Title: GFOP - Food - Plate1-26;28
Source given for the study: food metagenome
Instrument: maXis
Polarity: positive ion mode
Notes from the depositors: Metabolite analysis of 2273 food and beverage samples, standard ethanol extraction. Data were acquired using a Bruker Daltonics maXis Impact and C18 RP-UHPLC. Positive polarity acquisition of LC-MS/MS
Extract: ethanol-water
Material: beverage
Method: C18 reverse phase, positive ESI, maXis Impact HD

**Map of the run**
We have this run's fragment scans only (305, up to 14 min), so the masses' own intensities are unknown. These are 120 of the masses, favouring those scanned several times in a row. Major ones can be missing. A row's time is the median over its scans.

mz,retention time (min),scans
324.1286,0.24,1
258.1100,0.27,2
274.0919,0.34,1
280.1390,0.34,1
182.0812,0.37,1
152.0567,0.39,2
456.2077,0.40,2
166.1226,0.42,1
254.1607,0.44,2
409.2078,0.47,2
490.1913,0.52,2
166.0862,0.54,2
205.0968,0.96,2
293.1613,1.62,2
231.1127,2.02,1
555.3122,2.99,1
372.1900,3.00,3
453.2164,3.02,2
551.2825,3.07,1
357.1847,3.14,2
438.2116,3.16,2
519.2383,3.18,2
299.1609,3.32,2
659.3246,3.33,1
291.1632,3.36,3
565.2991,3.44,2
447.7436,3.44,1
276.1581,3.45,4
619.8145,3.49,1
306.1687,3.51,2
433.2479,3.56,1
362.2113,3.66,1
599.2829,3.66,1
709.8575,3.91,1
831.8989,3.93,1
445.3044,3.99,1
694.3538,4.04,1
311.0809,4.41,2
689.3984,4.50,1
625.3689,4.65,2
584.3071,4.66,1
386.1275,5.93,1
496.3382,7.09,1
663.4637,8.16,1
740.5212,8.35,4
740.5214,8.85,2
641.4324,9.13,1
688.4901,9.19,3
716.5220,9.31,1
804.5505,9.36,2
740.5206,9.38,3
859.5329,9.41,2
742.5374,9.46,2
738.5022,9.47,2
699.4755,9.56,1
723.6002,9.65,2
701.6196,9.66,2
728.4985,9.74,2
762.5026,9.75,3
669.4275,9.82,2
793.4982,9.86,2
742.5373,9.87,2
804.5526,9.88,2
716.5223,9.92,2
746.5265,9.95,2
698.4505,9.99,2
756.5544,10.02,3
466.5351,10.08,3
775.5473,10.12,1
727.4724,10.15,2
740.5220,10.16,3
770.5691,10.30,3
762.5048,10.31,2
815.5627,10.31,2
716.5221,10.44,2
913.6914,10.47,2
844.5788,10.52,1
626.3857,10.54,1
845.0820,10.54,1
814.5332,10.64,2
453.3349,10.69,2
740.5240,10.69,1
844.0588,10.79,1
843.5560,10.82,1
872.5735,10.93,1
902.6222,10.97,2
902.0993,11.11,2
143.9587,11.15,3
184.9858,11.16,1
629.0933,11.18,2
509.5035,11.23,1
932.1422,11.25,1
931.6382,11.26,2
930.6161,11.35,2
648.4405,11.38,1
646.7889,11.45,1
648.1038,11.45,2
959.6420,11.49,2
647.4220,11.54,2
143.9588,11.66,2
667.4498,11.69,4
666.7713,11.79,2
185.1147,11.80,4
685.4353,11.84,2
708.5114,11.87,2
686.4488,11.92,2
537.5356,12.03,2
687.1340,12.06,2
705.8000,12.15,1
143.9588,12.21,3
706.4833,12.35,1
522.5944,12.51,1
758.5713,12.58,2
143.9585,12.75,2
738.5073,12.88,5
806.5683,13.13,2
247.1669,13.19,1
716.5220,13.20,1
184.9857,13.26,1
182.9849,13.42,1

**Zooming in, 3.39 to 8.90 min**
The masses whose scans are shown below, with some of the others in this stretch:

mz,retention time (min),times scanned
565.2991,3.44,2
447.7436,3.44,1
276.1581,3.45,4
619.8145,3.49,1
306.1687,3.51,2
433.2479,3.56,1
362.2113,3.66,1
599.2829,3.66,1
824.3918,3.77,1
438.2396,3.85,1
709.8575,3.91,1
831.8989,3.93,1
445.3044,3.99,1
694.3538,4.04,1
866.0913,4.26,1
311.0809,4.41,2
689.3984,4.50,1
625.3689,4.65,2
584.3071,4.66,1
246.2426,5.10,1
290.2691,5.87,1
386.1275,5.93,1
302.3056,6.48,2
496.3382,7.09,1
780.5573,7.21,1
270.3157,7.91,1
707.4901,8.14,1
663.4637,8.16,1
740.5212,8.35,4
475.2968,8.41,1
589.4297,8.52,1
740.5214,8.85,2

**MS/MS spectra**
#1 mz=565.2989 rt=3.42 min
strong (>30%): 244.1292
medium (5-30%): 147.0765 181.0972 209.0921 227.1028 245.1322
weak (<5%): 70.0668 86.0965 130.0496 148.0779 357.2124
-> C26H41N6O8+; most likely C26H40N6O8 as [M+H]+. No structure assigned. Likely class: Polypeptides.
Peak formulas, by exact mass:
147.0765 C5H11N2O3+
181.0972 C9H13N2O2+
209.0921 C10H13N2O3+
227.1028 C10H15N2O4+
244.1292 C10H18N3O4+
357.2124 C16H29N4O5+

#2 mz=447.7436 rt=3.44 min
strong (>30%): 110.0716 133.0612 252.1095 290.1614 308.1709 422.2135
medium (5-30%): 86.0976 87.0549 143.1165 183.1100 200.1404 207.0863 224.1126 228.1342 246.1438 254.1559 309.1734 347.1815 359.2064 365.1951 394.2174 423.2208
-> By mass alone: 110.0716 C5H8N3+, 87.0549 C3H7N2O+. No confident formula. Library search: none.

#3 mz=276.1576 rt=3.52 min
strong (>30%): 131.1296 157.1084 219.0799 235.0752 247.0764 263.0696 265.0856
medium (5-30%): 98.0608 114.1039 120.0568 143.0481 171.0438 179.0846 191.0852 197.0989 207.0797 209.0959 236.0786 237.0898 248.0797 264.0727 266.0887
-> Neutral losses: C6H10O5 to 114.1039. By mass alone: 157.1084 C6H13N4O+, 131.1296 C5H15N4+, 98.0608 C5H8NO+. No confident formula. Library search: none.

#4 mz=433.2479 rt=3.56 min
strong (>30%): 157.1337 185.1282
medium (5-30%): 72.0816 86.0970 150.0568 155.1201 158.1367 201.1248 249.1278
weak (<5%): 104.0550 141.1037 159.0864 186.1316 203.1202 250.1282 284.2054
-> C19H37N4O5S+; most likely C19H36N4O5S as [M+H]+. No structure assigned. Likely class: Polypeptides.
Peak formulas, by exact mass:
72.0816 C4H10N+
86.0970 C5H12N+
157.1337 C8H17N2O+
185.1282 C9H17N2O2+
249.1278 C10H21N2O3S+ (loss of C9H16N2O2)
284.2054 C16H30NOS+ (loss of C3H7N3O4)

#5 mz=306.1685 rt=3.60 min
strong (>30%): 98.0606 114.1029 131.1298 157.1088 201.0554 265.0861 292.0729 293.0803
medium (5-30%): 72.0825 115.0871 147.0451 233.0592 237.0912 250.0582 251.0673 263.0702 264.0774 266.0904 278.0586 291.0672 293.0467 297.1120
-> Best ion formula, uncertain: C15H25NNaO4+. Another ion of the same compound would help confirm this. Some main peaks are unassigned, so the spectrum may be mixed.

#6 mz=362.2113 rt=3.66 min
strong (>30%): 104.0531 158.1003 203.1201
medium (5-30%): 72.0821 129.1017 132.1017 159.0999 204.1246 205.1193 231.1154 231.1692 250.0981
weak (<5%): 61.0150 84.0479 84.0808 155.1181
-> C16H32N3O4S+; most likely C16H31N3O4S as [M+H]+. No structure assigned.
Peak formulas, by exact mass:
84.0808 C5H10N+
104.0531 C4H10NS+
129.1017 C6H13N2O+
132.1017 C6H14NO2+
155.1181 C8H15N2O+
158.1003 C8H16NS+
205.1193 C8H17N2O4+ (loss of C8H15NS)
231.1154 C10H19N2O2S+ (loss of C6H13NO2)

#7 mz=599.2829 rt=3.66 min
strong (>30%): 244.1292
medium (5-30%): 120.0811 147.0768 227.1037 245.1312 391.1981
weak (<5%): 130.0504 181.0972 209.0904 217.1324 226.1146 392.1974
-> C29H39N6O8+; most likely C29H38N6O8 as [M+H]+. No structure assigned.
Candidates for C29H38N6O8 [M+H]+, with the chance of each:
NC(=O)CCC(NC(=O)C1CCCN1C(=O)C(Cc1ccccc1)NC(=O)C1CCCN1C(=O)C1CCC(=O)N1)C(=O)O (in silico) 0.11
not listed 0.89
Peak formulas, by exact mass:
120.0811 C8H10N+
130.0504 C5H8NO3+
147.0768 C5H11N2O3+
181.0972 C9H13N2O2+
244.1292 C10H18N3O4+
391.1981 C19H27N4O5+

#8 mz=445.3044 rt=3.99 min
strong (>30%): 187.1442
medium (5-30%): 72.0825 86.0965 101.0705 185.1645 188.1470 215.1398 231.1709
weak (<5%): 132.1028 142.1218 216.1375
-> C21H41N4O6+; most likely C21H40N4O6 as [M+H]+. No structure assigned.
Peak formulas, by exact mass:
86.0965 C5H12N+
101.0705 C4H9N2O+
185.1645 C10H21N2O+
187.1442 C9H19N2O2+
215.1398 C10H19N2O3+
231.1709 C11H23N2O3+

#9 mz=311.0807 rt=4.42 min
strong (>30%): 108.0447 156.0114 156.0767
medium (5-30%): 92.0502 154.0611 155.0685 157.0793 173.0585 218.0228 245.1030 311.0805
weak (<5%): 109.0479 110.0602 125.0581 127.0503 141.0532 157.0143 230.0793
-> [M+H]+ of C12H14N4O4S, probably Sulfadimethoxine, COc1cc(NS(=O)(=O)c2ccc(N)cc2)nc(OC)n1.
Candidates for C12H14N4O4S [M+H]+, with the chance of each:
Sulfadimethoxine, COc1cc(NS(=O)(=O)c2ccc(N)cc2)nc(OC)n1 0.79
sulphamoprine, COc1cc(OC)nc(NS(=O)(=O)c2ccc(N)cc2)n1 0.09
Sulfadoxine, COc1ncnc(NS(=O)(=O)c2ccc(N)cc2)c1OC 0.05
not listed 0.07
Peak formulas, by exact mass:
92.0502 C6H6N+
108.0447 C6H6NO+
154.0611 C6H8N3O2+ (loss of C6H7NO2S)
156.0114 C6H6NO2S+ (loss of C6H9N3O2)
156.0767 C6H10N3O2+ (loss of C6H5NO2S)
218.0228 C6H8N3O4S+ (loss of C6H7N)
245.1030 C12H13N4O2+ (loss of H2O2S)
311.0805 C12H15N4O4S+ (precursor)

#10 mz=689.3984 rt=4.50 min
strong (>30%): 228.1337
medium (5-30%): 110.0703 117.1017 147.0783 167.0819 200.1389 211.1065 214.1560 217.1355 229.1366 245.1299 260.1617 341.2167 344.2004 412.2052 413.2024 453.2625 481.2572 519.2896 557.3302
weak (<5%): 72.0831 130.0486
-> By mass alone: 167.0819 C8H11N2O2+, 117.1017 C5H13N2O+. No confident formula. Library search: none.

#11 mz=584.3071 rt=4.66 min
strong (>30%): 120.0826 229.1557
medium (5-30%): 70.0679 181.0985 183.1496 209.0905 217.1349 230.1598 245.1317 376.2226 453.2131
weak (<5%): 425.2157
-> C30H42N5O7+; most likely C30H41N5O7 as [M+H]+. No structure assigned.
Peak formulas, by exact mass:
183.1496 C10H19N2O+
229.1557 C11H21N2O3+
245.1317 C19H17+
376.2226 C20H30N3O4+
453.2131 C24H29N4O5+ (loss of C6H13NO2)

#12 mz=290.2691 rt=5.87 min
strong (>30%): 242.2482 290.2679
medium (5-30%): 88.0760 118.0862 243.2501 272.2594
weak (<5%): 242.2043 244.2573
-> Best ion formula, uncertain: C16H36NO3+.
Candidates for C16H36NO3 [M]+, with the chance of each:
dodecyl-hydroxy-bis(2-hydroxyethyl)azanium, CCCCCCCCCCCC[N+](O)(CCO)CCO 0.43
not listed 0.57
Peak formulas, by exact mass:
88.0760 C4H10NO+
118.0862 C5H12NO2+ (loss of C11H24O)
242.2482 C15H32NO+ (loss of CH4O2)
272.2594 C16H34NO2+ (loss of H2O)
290.2679 C16H36NO3+ (precursor)

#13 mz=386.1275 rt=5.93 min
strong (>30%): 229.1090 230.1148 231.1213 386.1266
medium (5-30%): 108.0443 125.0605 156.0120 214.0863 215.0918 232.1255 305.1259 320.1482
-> C18H20N5O3S+; most likely C18H19N5O3S as [M+H]+. No structure assigned.
Candidates for C18H19N5O3S [M+H]+, with the chance of each:
Nc1ccc(S(=O)(=O)Nc2nc3ccccc3nc2N2CCOCC2)cc1 0.11
not listed 0.89
Peak formulas, by exact mass:
108.0443 C6H6NO+
125.0605 C7H9O2+
156.0120 C6H6NO2S+
214.0863 C13H12NO2+ (loss of C5H8N4OS)
229.1090 C12H13N4O+ (loss of C6H7NO2S)
231.1213 C15H19S+ (loss of C3HN5O3)
386.1266 C18H20N5O3S+ (precursor)

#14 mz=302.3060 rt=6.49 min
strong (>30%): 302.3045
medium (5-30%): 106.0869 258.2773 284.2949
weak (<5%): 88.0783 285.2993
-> Ion formula C18H40NO2+; adduct and structure open.
Peak formulas, by exact mass:
284.2949 C18H38NO+ (loss of H2O)
302.3045 C18H40NO2+ (precursor)

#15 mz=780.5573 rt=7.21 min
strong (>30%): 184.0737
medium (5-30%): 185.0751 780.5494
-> C44H79NO8P+; most likely C44H78NO8P as [M+H]+. No structure assigned.
Peak formulas, by exact mass:
184.0737 C5H15NO4P+
780.5494 C44H79NO8P+ (precursor)

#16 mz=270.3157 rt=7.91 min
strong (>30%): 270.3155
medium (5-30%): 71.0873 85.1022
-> Ion formula C18H40N+; adduct and structure open. This scan alone may not settle the call.

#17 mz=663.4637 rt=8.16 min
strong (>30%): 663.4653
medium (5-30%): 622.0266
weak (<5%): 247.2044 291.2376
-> Best ion formula, uncertain: C33H68NaO11+. Another ion of the same compound would help confirm this.

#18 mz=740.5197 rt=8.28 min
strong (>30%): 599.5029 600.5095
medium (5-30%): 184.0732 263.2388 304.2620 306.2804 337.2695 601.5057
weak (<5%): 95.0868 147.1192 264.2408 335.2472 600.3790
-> Ion formula C41H75NO8P+; adduct and structure open.
Peak formulas, by exact mass:
184.0732 C5H15NO4P+
306.2804 C20H36NO+
599.5029 C39H67O4+ (loss of C2H8NO4P)
600.5095 C35H71NO4P+ (loss of C6H4O4)

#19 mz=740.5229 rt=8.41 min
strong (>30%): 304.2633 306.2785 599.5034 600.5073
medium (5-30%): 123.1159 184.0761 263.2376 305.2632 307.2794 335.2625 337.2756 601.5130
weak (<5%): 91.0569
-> Ion formula C41H75NO8P+; adduct and structure open.
Peak formulas, by exact mass:
184.0761 C12H10NO+
263.2376 C18H31O+
304.2633 C20H34NO+
306.2785 C20H36NO+
337.2756 C21H37O3+
599.5034 C39H67O4+ (loss of C2H8NO4P)

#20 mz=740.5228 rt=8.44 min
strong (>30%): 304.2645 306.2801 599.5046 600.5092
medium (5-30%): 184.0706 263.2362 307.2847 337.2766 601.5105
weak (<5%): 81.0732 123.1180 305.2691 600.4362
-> Ion formula C41H75NO8P+; adduct and structure open. Likely class: Glycerophospholipids.
Peak formulas, by exact mass:
263.2362 C18H31O+
304.2645 C20H34NO+
306.2801 C20H36NO+
599.5046 C39H67O4+ (loss of C2H8NO4P)

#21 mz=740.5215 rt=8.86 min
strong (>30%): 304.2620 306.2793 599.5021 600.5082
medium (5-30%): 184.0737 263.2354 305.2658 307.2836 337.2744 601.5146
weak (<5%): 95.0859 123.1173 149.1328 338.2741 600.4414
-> Ion formula C41H75NO8P+; adduct and structure open. Likely class: Glycerophospholipids.
Peak formulas, by exact mass:
184.0737 C5H15NO4P+
306.2793 C20H36NO+
337.2744 C21H37O3+
599.5021 C39H67O4+ (loss of C2H8NO4P)

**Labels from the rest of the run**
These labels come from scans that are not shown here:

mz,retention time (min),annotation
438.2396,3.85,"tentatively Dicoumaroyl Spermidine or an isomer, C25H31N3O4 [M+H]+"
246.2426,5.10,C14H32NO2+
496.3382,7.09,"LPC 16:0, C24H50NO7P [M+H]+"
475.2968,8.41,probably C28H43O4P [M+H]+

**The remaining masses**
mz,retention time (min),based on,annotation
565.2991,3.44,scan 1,probably C26H40N6O8 [M+H]+
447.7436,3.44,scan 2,unknown
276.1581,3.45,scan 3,unknown
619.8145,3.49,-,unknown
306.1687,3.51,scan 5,tentatively C15H25NNaO4+ (the spectrum may be mixed)
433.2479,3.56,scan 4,probably C19H36N4O5S [M+H]+
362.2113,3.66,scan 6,probably C16H31N3O4S [M+H]+
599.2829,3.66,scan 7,probably C29H38N6O8 [M+H]+
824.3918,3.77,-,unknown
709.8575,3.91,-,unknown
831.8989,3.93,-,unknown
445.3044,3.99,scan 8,probably C21H40N4O6 [M+H]+
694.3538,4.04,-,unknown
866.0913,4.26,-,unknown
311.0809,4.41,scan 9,"likely Sulfadimethoxine, C12H14N4O4S [M+H]+, often an added standard"
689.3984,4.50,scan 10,unknown
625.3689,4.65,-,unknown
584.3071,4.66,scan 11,probably C30H41N5O7 [M+H]+
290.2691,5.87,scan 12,tentatively C16H36NO3+
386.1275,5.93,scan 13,probably C18H19N5O3S [M+H]+
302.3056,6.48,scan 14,C18H40NO2+
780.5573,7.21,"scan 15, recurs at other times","probably C44H78NO8P [M+H]+ (perhaps background, or a peak's tail)"
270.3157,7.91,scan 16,probably C18H40N+
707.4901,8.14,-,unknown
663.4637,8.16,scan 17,tentatively C33H68NaO11+
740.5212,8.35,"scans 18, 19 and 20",C41H75NO8P+
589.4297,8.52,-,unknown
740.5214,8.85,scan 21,C41H75NO8P+